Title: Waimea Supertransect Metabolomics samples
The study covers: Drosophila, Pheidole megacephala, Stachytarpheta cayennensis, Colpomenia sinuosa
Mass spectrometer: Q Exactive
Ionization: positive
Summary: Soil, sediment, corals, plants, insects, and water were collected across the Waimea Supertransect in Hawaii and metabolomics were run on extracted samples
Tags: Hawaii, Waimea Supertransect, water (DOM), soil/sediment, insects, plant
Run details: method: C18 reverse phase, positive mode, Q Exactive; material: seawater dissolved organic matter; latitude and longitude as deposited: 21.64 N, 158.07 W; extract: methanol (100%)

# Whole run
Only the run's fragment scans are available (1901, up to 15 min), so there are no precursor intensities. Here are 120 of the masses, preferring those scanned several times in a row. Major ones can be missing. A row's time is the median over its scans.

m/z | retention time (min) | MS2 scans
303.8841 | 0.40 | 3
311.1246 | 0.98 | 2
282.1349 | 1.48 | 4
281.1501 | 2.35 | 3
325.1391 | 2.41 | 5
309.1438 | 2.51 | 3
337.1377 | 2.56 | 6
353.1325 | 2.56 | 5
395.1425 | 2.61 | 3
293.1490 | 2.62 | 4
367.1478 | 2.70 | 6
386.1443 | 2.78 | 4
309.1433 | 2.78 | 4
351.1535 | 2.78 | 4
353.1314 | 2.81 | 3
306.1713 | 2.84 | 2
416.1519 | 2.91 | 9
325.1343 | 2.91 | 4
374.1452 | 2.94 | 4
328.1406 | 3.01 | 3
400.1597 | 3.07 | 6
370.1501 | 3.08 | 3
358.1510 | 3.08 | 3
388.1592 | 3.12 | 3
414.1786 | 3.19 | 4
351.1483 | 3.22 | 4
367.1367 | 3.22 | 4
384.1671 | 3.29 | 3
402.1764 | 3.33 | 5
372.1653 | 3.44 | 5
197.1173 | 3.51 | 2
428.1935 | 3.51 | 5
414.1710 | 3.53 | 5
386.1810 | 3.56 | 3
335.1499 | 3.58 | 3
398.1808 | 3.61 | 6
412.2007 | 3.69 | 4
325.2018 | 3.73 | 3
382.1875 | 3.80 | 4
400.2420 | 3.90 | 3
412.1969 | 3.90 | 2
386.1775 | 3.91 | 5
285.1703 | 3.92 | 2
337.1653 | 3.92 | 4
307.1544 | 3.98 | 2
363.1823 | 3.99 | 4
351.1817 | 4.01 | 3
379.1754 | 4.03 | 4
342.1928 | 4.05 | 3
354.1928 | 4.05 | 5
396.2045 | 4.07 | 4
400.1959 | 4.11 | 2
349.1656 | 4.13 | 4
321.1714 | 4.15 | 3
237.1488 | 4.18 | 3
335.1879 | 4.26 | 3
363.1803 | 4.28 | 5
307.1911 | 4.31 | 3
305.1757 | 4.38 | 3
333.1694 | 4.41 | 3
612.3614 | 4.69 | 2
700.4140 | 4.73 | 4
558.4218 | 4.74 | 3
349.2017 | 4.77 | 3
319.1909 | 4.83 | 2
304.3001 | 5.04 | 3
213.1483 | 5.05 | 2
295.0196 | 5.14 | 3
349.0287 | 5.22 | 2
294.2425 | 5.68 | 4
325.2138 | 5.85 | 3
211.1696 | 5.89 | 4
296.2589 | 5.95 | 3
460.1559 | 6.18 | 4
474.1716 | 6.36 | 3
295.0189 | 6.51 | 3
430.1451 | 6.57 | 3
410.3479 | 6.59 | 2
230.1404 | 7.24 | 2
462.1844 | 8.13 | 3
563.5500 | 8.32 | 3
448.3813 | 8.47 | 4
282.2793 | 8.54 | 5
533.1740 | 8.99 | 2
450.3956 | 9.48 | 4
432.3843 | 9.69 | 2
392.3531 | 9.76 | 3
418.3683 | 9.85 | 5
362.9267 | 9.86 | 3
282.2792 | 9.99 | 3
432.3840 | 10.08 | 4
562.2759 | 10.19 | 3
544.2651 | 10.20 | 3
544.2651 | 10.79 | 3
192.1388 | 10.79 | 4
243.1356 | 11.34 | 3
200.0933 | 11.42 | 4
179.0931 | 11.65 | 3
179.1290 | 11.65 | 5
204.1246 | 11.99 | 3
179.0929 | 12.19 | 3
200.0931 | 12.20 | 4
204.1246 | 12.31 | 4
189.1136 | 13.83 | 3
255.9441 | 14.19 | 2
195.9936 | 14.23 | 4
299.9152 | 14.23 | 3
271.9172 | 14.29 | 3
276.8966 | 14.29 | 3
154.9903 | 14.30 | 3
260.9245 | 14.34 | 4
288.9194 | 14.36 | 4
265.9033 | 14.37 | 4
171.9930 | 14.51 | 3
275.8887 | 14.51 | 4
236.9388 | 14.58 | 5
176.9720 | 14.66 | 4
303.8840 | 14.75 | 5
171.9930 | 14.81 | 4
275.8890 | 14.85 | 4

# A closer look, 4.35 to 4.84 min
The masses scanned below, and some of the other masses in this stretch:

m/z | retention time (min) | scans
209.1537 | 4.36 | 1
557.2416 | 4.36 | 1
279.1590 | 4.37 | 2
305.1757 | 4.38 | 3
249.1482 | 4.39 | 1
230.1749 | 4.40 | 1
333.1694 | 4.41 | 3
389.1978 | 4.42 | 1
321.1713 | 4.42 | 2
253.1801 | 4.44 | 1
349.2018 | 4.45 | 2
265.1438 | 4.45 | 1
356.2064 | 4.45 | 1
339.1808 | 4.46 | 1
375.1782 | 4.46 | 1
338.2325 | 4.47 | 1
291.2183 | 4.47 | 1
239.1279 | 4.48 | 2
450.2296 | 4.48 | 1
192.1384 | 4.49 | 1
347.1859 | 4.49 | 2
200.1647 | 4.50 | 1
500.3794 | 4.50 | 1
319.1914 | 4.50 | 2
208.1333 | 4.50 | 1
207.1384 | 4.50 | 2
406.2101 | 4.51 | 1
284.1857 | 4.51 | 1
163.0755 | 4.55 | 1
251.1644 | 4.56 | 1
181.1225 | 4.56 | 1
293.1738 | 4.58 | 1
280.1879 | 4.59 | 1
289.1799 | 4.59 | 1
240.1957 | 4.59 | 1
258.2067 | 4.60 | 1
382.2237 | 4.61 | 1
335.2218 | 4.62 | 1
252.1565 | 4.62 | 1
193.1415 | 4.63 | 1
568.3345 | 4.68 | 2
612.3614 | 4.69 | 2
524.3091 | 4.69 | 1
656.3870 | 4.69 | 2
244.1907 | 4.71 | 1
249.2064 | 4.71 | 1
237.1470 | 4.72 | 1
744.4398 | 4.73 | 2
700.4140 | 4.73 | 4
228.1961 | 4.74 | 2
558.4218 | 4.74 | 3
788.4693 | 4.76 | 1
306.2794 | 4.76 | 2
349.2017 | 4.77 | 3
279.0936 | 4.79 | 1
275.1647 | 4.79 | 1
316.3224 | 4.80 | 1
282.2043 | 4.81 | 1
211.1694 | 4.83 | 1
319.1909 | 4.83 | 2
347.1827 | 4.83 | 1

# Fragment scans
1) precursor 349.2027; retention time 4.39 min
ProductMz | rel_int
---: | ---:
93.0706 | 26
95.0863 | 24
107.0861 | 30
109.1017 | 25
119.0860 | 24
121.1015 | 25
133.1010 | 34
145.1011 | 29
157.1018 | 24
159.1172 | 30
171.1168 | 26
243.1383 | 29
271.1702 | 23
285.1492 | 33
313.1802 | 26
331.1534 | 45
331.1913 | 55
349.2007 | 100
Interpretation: Ion C20H29O5+, likely [M+H]+ of C20H28O5; structure open. Confidence 0.87.
Peaks:
- 93.0706: C7H9+
- 95.0863: C7H11+
- 107.0861: C8H11+
- 109.1017: C8H13+
- 119.0860: C9H11+
- 121.1015: C9H13+
- 133.1010: C10H13+
- 145.1011: C11H13+
- 157.1018: C12H13+ (loss of C8H16O5)
- 159.1172: C12H15+ (loss of C8H14O5)
- 171.1168: C13H15+ (loss of C7H14O5)
- 243.1383: C16H19O2+ (loss of C4H10O3)
- 271.1702: C18H23O2+ (loss of C2H6O3)
- 285.1492: C18H21O3+
- 313.1802: C20H25O3+ (loss of 2 H2O)
- 331.1913: C20H27O4+ (loss of H2O)
- 349.2007: C20H29O5+ precursor

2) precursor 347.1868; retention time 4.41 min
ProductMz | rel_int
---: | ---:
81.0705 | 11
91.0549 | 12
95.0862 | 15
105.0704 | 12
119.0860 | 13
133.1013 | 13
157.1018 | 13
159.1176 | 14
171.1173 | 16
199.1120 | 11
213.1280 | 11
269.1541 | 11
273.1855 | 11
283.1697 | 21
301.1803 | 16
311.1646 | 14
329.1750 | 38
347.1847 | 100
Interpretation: Ion formula probably C20H27O5+. Confidence 0.85.
Peaks:
- 81.0705: C6H9+
- 91.0549: C7H7+
- 95.0862: C7H11+
- 105.0704: C8H9+
- 119.0860: C9H11+
- 133.1013: C10H13+
- 157.1018: C12H13+ (loss of C8H14O5)
- 159.1176: C12H15+ (loss of C8H12O5)
- 171.1173: C13H15+ (loss of C7H12O5)
- 199.1120: C14H15O+ (loss of C6H12O4)
- 213.1280: C15H17O+ (loss of C5H10O4)
- 269.1541: C18H21O2+ (loss of C2H6O3)
- 273.1855: C18H25O2+ (loss of C2H2O3)
- 283.1697: C19H23O2+ (loss of CH2O2 + H2O)
- 301.1803: C19H25O3+ (loss of CH2O2)
- 311.1646: C20H23O3+ (loss of 2 H2O)
- 329.1750: C20H25O4+ (loss of H2O)
- 347.1847: C20H27O5+ precursor

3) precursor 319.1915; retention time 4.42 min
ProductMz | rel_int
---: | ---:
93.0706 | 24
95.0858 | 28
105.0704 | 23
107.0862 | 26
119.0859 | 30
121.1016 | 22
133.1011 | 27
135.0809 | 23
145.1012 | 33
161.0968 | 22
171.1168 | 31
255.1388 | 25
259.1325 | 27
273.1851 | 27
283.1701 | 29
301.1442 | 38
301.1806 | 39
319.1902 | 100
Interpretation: The ion is C19H27O4+. Confidence 1.00.
Peaks:
- 93.0706: C7H9+
- 95.0858: C7H11+
- 105.0704: C8H9+
- 107.0862: C8H11+
- 119.0859: C9H11+
- 121.1016: C9H13+ (loss of C10H14O4)
- 133.1011: C10H13+ (loss of C9H14O4)
- 135.0809: C9H11O+ (loss of C10H16O3)
- 145.1012: C11H13+ (loss of C8H14O4)
- 161.0968: C11H13O+ (loss of C8H14O3)
- 171.1168: C13H15+ (loss of C6H12O4)
- 255.1388: C17H19O2+
- 273.1851: C18H25O2+ (loss of CH2O2)
- 283.1701: C19H23O2+ (loss of 2 H2O)
- 301.1806: C19H25O3+ (loss of H2O)
- 319.1902: C19H27O4+ precursor

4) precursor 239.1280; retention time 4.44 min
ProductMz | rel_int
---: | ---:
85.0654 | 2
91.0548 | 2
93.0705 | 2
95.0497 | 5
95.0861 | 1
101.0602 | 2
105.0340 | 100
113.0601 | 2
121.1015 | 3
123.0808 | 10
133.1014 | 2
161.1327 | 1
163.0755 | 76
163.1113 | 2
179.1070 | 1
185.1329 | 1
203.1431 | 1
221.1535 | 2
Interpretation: Ion C13H19O4+, likely [M+H]+ of C13H18O4; structure open. Confidence 0.98. Likely class: Benzene and substituted derivatives.
Peaks:
- 95.0497: C6H7O+ (loss of C7H12O3)
- 105.0340: C7H5O+ (loss of C6H14O3)
- 123.0808: C8H11O+ (loss of C5H8O3)
- 163.0755: C10H11O2+ (loss of C3H8O2)

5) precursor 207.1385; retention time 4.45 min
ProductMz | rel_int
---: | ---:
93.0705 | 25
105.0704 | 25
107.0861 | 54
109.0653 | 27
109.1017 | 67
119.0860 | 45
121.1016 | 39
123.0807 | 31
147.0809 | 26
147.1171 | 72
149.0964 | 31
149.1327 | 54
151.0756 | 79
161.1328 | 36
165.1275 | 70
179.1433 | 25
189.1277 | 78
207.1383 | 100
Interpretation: The ion is C13H19O2+. Confidence 1.00.
Peaks:
- 93.0705: C7H9+ (loss of C6H10O2)
- 105.0704: C8H9+ (loss of C5H10O2)
- 107.0861: C8H11+ (loss of C5H8O2)
- 109.0653: C7H9O+ (loss of C6H10O)
- 109.1017: C8H13+ (loss of C5H6O2)
- 119.0860: C9H11+ (loss of C4H8O2)
- 121.1016: C9H13+ (loss of C4H6O2)
- 123.0807: C8H11O+ (loss of C5H8O)
- 147.0809: C10H11O+ (loss of C3H8O)
- 147.1171: C11H15+ (loss of C2H4O2)
- 149.0964: C10H13O+ (loss of C3H6O)
- 149.1327: C11H17+ (loss of C2H2O2)
- 151.0756: C9H11O2+ (loss of C4H8)
- 161.1328: C12H17+ (loss of CH2O2)
- 165.1275: C11H17O+ (loss of C2H2O)
- 179.1433: C12H19O+ (loss of CO)
- 189.1277: C13H17O+ (loss of H2O)
- 207.1383: C13H19O2+ precursor

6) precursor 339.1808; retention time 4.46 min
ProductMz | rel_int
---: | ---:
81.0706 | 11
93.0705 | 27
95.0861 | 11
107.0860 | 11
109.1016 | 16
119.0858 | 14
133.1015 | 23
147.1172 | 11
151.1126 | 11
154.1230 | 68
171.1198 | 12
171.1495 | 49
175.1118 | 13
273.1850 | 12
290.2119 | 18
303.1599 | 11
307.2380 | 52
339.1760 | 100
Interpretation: Losses from the precursor: 2 H2O to 303.1599. By mass alone: 151.1126 C10H15O+, 147.1172 C11H15+, 133.1015 C10H13+, 119.0858 C9H11+, 109.1016 C8H13+, 107.0860 C8H11+, 95.0861 C7H11+, 93.0705 C7H9+, 81.0706 C6H9+.

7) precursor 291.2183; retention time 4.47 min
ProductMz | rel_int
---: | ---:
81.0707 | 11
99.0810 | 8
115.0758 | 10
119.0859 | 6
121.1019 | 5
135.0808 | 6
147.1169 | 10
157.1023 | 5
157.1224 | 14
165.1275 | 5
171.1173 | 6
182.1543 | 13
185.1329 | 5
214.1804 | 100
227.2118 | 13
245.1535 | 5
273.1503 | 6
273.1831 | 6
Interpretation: By mass alone: 115.0758 C6H11O2+, 99.0810 C6H11O+, 81.0707 C6H9+. Ranked ion formulas (unconfirmed): C16H27N4O+ 0.11.

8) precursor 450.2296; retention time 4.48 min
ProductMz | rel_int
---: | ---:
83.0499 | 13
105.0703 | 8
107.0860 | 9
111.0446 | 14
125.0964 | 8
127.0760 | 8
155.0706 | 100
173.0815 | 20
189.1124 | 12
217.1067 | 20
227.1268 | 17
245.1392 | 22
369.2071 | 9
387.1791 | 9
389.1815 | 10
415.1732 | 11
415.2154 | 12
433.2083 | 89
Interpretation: By mass alone: 127.0760 C7H11O2+, 111.0446 C6H7O2+, 107.0860 C8H11+, 105.0703 C8H9+, 83.0499 C5H7O+.

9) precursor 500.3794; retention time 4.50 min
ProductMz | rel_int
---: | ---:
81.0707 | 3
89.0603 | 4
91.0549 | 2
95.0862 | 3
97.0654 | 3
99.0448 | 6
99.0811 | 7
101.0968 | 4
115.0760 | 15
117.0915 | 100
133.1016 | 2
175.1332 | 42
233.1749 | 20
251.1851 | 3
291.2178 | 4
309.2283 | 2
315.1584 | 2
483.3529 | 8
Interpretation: [M+NH4]+ of C24H50O9; best candidate, uncertain: PPG (8), CC(O)COC(C)COC(C)COC(C)COC(C)COC(C)COC(C)COC(C)CO. Confidence 0.64. Likely class: Organooxygen compounds.
Peaks:
- 99.0448: C5H7O2+
- 99.0811: C6H11O+
- 115.0760: C6H11O2+
- 117.0915: C6H13O2+
- 175.1332: C9H19O3+
- 233.1749: C12H25O4+
- 483.3529: C24H51O9+ (loss of NH3)
Chance of each structure for C24H50O9 [M+NH4]+:
- PPG (8), CC(O)COC(C)COC(C)COC(C)COC(C)COC(C)COC(C)COC(C)CO 0.64
- OCCCOCCCOCCCOCCCOCCCOCCCOCCCOCCCO 0.05
- CC(O)COC(C)COC(C)COC(C)COCC(C)OCC(C)OCC(C)OCC(C)O 0.04
- something else 0.27

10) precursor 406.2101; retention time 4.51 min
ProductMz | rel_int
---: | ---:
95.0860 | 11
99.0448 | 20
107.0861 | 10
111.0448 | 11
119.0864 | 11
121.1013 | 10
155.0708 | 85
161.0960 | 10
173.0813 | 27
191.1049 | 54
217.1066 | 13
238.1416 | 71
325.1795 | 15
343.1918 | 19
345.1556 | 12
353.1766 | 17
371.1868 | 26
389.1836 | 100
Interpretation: Losses from the precursor: NH3 to 389.1836. Ranked ion formulas (unconfirmed): C22H29N3NaO3+ 0.51. If right, neutral C22H29N3O3, [M+Na]+. If C22H29N3NaO3+: assigned ions: 389.1836 C22H26N2NaO3+, 325.1795 C19H26NaO3+, 238.1416 C11H21NNaO3+, 191.1049 C10H16NaO2+, 161.0960 C11H13O+, 155.0708 C8H11O3+, 121.1013 C9H13+, 119.0864 C9H11+, 111.0448 C6H7O2+, 107.0861 C8H11+, 99.0448 C5H7O2+, 95.0860 C7H11+.

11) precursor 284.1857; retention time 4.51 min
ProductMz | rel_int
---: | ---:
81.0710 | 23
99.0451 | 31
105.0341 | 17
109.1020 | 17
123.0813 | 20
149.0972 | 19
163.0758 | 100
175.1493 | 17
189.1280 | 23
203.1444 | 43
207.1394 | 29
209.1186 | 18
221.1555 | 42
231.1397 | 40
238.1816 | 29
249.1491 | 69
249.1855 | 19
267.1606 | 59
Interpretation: The ion is C15H26NO4+. Confidence 1.00.
Peaks:
- 81.0710: C6H9+
- 99.0451: C5H7O2+ (loss of C10H19NO2)
- 105.0341: C7H5O+
- 109.1020: C8H13+ (loss of C7H13NO4)
- 123.0813: C8H11O+ (loss of C7H15NO3)
- 149.0972: C10H13O+ (loss of C5H13NO3)
- 175.1493: C13H19+ (loss of C2H7NO4)
- 189.1280: C13H17O+
- 203.1444: C14H19O+
- 207.1394: C13H19O2+ (loss of C2H7NO2)
- 209.1186: C12H17O3+ (loss of C3H9NO)
- 221.1555: C14H21O2+ (loss of CH5NO2)
- 231.1397: C15H19O2+ (loss of 2 H2O + NH3)
- 238.1816: C14H24NO2+ (loss of CH2O2)
- 249.1491: C15H21O3+ (loss of H2O + NH3)
- 267.1606: C15H23O4+ (loss of NH3)

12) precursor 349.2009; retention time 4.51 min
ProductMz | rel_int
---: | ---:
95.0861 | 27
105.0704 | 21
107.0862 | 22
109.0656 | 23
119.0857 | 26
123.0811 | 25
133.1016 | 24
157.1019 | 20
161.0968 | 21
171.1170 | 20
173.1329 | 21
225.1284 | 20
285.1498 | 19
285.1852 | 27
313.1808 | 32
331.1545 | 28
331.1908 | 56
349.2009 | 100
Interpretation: Ion C20H29O5+, likely [M+H]+ of C20H28O5; structure open. Confidence 0.78.
Peaks:
- 95.0861: C7H11+
- 105.0704: C8H9+
- 107.0862: C8H11+
- 109.0656: C7H9O+
- 119.0857: C9H11+
- 123.0811: C8H11O+
- 133.1016: C10H13+
- 157.1019: C12H13+ (loss of C8H16O5)
- 161.0968: C11H13O+ (loss of C9H16O4)
- 171.1170: C13H15+ (loss of C7H14O5)
- 173.1329: C13H17+ (loss of C7H12O5)
- 285.1498: C18H21O3+
- 285.1852: C19H25O2+ (loss of CH2O2 + H2O)
- 313.1808: C20H25O3+ (loss of 2 H2O)
- 331.1908: C20H27O4+ (loss of H2O)
- 349.2009: C20H29O5+ precursor

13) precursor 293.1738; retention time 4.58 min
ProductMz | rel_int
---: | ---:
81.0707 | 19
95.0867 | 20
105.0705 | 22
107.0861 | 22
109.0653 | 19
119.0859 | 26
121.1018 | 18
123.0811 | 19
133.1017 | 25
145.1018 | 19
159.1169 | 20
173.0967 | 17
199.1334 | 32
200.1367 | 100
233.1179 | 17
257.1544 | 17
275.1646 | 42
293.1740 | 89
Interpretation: Losses from the precursor: H2O to 275.1646, 2 H2O to 257.1544. By mass alone: 159.1169 C12H15+, 145.1018 C11H13+, 133.1017 C10H13+, 123.0811 C8H11O+, 121.1018 C9H13+, 119.0859 C9H11+, 109.0653 C7H9O+, 107.0861 C8H11+, 105.0705 C8H9+, 81.0707 C6H9+.

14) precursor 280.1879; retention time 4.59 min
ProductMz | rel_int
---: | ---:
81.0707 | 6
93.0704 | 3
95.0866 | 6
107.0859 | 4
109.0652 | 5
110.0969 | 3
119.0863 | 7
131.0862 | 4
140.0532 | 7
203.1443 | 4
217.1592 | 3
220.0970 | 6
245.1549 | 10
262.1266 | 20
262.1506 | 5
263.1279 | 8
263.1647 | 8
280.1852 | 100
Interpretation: By mass alone: 110.0969 C7H12N+, 95.0866 C7H11+, 81.0707 C6H9+.

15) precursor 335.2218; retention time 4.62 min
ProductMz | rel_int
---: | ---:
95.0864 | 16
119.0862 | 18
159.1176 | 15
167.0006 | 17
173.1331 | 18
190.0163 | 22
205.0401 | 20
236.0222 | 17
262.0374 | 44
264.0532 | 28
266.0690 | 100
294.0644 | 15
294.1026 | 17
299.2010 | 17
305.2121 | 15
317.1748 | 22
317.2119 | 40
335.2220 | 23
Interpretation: The ion is C20H31O4+.

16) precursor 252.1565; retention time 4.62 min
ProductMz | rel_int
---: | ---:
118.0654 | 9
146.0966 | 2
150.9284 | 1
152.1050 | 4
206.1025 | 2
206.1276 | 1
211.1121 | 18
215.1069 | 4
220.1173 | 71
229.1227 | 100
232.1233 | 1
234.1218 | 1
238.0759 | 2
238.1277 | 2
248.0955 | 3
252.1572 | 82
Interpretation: Ion formula probably C12H23NNaO3+. Another ion of the same compound would help confirm this. Much of the strong signal is not assigned to this ion.

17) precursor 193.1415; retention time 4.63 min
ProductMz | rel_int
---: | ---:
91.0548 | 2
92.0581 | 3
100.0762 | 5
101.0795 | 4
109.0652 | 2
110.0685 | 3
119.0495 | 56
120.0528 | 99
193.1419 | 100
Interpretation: The ion is C12H18NO+. What was isolated is the M+1 isotope of that ion.

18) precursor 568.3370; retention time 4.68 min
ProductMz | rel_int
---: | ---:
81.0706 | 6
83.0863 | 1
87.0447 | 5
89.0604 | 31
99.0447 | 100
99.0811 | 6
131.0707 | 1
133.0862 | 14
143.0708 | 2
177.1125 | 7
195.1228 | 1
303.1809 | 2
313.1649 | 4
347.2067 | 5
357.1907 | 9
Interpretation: By mass alone: 99.0811 C6H11O+, 99.0447 C5H7O2+, 89.0604 C4H9O2+, 81.0706 C6H9+. Ranked ion formulas (unconfirmed): C28H52NNaO7P+ 0.23.

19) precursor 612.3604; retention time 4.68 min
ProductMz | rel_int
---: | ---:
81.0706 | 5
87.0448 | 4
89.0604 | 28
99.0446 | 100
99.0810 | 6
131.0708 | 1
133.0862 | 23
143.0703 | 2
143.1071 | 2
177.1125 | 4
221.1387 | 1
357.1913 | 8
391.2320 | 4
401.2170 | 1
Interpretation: Ion C28H54NO13+, likely [M+NH4]+ of C28H50O13; structure open. Confidence 0.99. Likely class: Carboxylic acids and derivatives.
Peaks:
- 81.0706: C6H9+
- 87.0448: C4H7O2+
- 89.0604: C4H9O2+
- 99.0446: C5H7O2+
- 99.0810: C6H11O+
- 133.0862: C6H13O3+

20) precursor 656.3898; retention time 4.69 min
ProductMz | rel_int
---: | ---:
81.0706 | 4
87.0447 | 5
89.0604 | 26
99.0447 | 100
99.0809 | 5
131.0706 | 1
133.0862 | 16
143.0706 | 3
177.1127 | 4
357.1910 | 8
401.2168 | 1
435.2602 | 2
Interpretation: Ion C30H58NO14+, likely [M+NH4]+ of C30H54O14; structure open. Confidence 0.99. Likely class: Carboxylic acids and derivatives.
Peaks:
- 87.0447: C4H7O2+
- 89.0604: C4H9O2+
- 99.0447: C5H7O2+
- 99.0809: C6H11O+
- 133.0862: C6H13O3+
- 357.1910: C18H29O7+

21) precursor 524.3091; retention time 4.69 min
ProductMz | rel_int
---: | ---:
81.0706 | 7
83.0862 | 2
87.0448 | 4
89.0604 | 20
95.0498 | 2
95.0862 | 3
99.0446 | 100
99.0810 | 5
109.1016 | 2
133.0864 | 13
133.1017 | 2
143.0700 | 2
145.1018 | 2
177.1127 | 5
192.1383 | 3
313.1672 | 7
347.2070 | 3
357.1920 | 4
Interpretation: Ion formula probably C24H46NO11+. Confidence 0.53.
Peaks:
- 81.0706: C6H9+
- 89.0604: C4H9O2+
- 99.0446: C5H7O2+
- 99.0810: C6H11O+
- 133.0864: C6H13O3+
- 177.1127: C8H17O4+

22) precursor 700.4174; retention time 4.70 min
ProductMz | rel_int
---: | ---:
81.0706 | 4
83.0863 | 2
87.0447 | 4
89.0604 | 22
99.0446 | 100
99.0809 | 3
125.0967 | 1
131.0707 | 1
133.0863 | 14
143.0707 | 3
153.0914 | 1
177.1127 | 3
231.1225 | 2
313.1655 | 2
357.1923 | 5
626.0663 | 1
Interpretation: By mass alone: 133.0863 C6H13O3+, 99.0446 C5H7O2+, 89.0604 C4H9O2+. Ranked ion formulas (unconfirmed): C38H58N3O9+ 0.12.

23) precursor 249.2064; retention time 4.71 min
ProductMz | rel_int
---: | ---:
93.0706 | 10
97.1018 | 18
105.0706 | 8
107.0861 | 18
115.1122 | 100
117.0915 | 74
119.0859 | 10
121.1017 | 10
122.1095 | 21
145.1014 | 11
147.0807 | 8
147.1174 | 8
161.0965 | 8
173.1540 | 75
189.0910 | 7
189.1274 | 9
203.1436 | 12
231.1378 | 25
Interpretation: Ion C13H29O4+, likely [M+H]+ of C13H28O4; structure open. Confidence 0.97. Likely class: Organooxygen compounds.
Peaks:
- 93.0706: C7H9+
- 97.1018: C7H13+
- 105.0706: C8H9+
- 107.0861: C8H11+
- 115.1122: C7H15O+ (loss of C6H14O3)
- 117.0915: C6H13O2+ (loss of C7H16O2)
- 119.0859: C9H11+
- 121.1017: C9H13+
- 147.1174: C11H15+
- 173.1540: C10H21O2+ (loss of C3H8O2)

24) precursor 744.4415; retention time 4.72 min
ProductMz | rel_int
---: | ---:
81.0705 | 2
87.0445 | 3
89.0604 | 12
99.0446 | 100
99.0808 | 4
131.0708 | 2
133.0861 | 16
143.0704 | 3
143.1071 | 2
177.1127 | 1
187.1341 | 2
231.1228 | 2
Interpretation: Ion C34H66NO16+, likely [M+NH4]+ of C34H62O16; structure open. This scan alone may not settle the call. Confidence 0.80.
Peaks:
- 89.0604: C4H9O2+
- 99.0446: C5H7O2+
- 99.0808: C6H11O+
- 133.0861: C6H13O3+

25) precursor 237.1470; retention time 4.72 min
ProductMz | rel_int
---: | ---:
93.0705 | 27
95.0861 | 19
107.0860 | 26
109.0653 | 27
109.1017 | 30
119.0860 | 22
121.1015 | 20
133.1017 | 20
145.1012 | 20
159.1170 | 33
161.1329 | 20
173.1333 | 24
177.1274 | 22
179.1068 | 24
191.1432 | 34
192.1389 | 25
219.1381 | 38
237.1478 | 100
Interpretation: Ion formula probably C12H22NaO3+. Another ion of the same compound would help confirm this. Confidence 0.83.
Peaks:
- 93.0705: C7H9+
- 95.0861: C7H11+ (loss of C5H11NaO3)
- 107.0860: C8H11+
- 109.0653: C7H9O+
- 109.1017: C8H13+ (loss of C4H9NaO3)
- 119.0860: C9H11+
- 121.1015: C9H13+
- 133.1017: C10H13+
- 145.1012: C11H13+
- 159.1170: C12H15+
- 161.1329: C12H17+
- 177.1274: C12H17O+
- 237.1478: C12H22NaO3+ precursor

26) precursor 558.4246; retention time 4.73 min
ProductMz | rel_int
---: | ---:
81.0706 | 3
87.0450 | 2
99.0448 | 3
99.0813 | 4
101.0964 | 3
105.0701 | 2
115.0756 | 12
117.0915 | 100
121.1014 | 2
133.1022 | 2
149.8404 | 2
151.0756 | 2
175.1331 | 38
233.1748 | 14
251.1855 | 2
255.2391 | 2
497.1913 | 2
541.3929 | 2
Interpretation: [M+NH4]+ of C27H56O10; best candidate, uncertain: PPG (9), CC(O)COC(C)COC(C)COC(C)COC(C)COC(C)COC(C)COC(C)COC(C)CO. Confidence 0.55.
Peaks:
- 115.0756: C6H11O2+
- 117.0915: C6H13O2+
- 175.1331: C9H19O3+
- 233.1748: C12H25O4+
Chance of each structure for C27H56O10 [M+NH4]+:
- PPG (9), CC(O)COC(C)COC(C)COC(C)COC(C)COC(C)COC(C)COC(C)COC(C)CO 0.55
- something else 0.45

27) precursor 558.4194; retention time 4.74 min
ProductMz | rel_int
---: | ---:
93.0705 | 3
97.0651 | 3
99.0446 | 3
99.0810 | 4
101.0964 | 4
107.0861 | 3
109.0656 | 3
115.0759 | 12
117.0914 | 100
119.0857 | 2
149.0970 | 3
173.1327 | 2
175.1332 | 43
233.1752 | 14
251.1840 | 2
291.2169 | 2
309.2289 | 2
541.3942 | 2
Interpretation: [M+NH4]+ of C27H56O10; best candidate, uncertain: PPG (9), CC(O)COC(C)COC(C)COC(C)COC(C)COC(C)COC(C)COC(C)COC(C)CO. Confidence 0.55. Likely class: Organooxygen compounds.
Peaks:
- 115.0759: C6H11O2+
- 117.0914: C6H13O2+
- 175.1332: C9H19O3+
- 233.1752: C12H25O4+
Chance of each structure for C27H56O10 [M+NH4]+:
- PPG (9), CC(O)COC(C)COC(C)COC(C)COC(C)COC(C)COC(C)COC(C)COC(C)CO 0.55
- something else 0.45

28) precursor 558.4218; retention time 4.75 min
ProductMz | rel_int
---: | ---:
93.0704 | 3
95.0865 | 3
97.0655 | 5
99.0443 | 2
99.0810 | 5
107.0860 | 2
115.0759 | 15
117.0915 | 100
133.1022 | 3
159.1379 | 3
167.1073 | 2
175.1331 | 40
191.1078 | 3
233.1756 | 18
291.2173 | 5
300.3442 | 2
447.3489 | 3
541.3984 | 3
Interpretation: [M+NH4]+ of C27H56O10; best candidate, uncertain: PPG (9), CC(O)COC(C)COC(C)COC(C)COC(C)COC(C)COC(C)COC(C)COC(C)CO. Confidence 0.55. Likely class: Organooxygen compounds.
Peaks:
- 97.0655: C6H9O+
- 99.0810: C6H11O+
- 115.0759: C6H11O2+
- 117.0915: C6H13O2+
- 175.1331: C9H19O3+
- 233.1756: C12H25O4+
- 291.2173: C15H31O5+
Chance of each structure for C27H56O10 [M+NH4]+:
- PPG (9), CC(O)COC(C)COC(C)COC(C)COC(C)COC(C)COC(C)COC(C)COC(C)CO 0.55
- something else 0.45

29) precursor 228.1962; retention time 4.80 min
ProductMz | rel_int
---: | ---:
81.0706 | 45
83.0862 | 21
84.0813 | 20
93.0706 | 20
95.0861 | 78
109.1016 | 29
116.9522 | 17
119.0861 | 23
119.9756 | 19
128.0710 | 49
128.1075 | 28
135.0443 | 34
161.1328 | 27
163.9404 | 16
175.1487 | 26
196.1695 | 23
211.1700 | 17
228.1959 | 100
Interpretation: Ion C13H26NO2+, likely [M+H]+ of C13H25NO2; structure open. Confidence 0.85.
Peaks:
- 81.0706: C6H9+ (loss of C7H17NO2)
- 83.0862: C6H11+ (loss of C7H15NO2)
- 84.0813: C5H10N+ (loss of C8H16O2)
- 93.0706: C7H9+
- 95.0861: C7H11+ (loss of C6H15NO2)
- 109.1016: C8H13+ (loss of C5H13NO2)
- 119.0861: C9H11+
- 128.0710: C6H10NO2+ (loss of C7H16)
- 128.1075: C7H14NO+ (loss of C6H12O)
- 161.1328: C12H17+
- 175.1487: C13H19+ (loss of 2 H2O + NH3)
- 196.1695: C12H22NO+ (loss of CH4O)
- 211.1700: C13H23O2+ (loss of NH3)
- 228.1959: C13H26NO2+ precursor

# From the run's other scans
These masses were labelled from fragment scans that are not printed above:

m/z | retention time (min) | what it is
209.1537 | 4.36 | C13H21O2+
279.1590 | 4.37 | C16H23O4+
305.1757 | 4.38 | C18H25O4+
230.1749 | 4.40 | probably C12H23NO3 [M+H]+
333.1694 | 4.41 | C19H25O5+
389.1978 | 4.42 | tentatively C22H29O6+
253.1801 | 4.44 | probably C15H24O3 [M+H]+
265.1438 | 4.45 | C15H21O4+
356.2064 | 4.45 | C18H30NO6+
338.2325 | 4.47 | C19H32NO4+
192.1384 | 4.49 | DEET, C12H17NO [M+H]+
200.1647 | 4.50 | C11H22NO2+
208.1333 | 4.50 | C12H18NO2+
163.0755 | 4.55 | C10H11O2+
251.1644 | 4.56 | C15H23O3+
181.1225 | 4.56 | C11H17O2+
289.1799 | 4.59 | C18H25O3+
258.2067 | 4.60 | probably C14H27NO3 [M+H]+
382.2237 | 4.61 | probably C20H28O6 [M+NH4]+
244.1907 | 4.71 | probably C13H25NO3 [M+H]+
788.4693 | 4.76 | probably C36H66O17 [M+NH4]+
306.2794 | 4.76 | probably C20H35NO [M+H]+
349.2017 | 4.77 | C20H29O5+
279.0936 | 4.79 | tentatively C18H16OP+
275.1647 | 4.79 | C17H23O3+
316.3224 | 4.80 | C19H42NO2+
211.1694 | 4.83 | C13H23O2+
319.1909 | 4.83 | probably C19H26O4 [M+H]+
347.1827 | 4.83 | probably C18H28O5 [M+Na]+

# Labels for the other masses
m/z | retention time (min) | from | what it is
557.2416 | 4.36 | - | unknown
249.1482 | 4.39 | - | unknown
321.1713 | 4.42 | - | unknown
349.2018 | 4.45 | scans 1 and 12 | probably C20H28O5 [M+H]+
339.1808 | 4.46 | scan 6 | unknown
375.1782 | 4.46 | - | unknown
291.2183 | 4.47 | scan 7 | unknown
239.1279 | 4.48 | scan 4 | probably C13H18O4 [M+H]+
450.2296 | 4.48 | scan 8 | unknown
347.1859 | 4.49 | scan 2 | tentatively C20H27O5+
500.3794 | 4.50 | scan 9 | tentatively PPG (8), C24H50O9 [M+NH4]+, usually a lab contaminant
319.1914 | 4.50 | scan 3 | C19H27O4+
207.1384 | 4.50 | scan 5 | C13H19O2+
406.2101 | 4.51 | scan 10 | unknown
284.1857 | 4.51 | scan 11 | C15H26NO4+
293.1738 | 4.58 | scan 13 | unknown
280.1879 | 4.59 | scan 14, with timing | probably [M+Na]+ of the molecule that gives 258.2067 (C14H27NO3)
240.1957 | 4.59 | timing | probably [M+H-H2O]+ of the molecule that gives 258.2067 (C14H27NO3)
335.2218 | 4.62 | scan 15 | probably C20H31O4+
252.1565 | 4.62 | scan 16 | tentatively C12H23NNaO3+ (the spectrum may be mixed)
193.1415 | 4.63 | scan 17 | perhaps an isotope peak of C12H18NO+
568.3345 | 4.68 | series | probably an ethoxylated polymer, in a series 44.026 Da apart in neutral mass
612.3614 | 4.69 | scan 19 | probably C28H50O13 [M+NH4]+, in a PEG-type series, so probably a contaminant
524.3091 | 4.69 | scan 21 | tentatively C24H46NO11+, in a PEG-type series, so probably a contaminant
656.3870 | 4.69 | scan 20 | probably C30H54O14 [M+NH4]+, in a PEG-type series, so probably a contaminant
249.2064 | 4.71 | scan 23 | probably C13H28O4 [M+H]+
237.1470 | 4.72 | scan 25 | tentatively C12H22NaO3+
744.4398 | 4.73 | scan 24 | probably C34H62O16 [M+NH4]+, in a PEG-type series, so probably a contaminant
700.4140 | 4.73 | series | probably an ethoxylated polymer, in a series 44.026 Da apart in neutral mass
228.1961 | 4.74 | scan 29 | probably C13H25NO2 [M+H]+
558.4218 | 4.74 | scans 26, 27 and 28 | tentatively PPG (9), C27H56O10 [M+NH4]+, usually a lab contaminant
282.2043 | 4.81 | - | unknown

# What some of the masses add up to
- At 4.60 min, 3 masses probably come from one molecule, C14H27NO3: 258.2067 [M+H]+, 280.1879 [M+Na]+ and 240.1957 [M+H-H2O]+.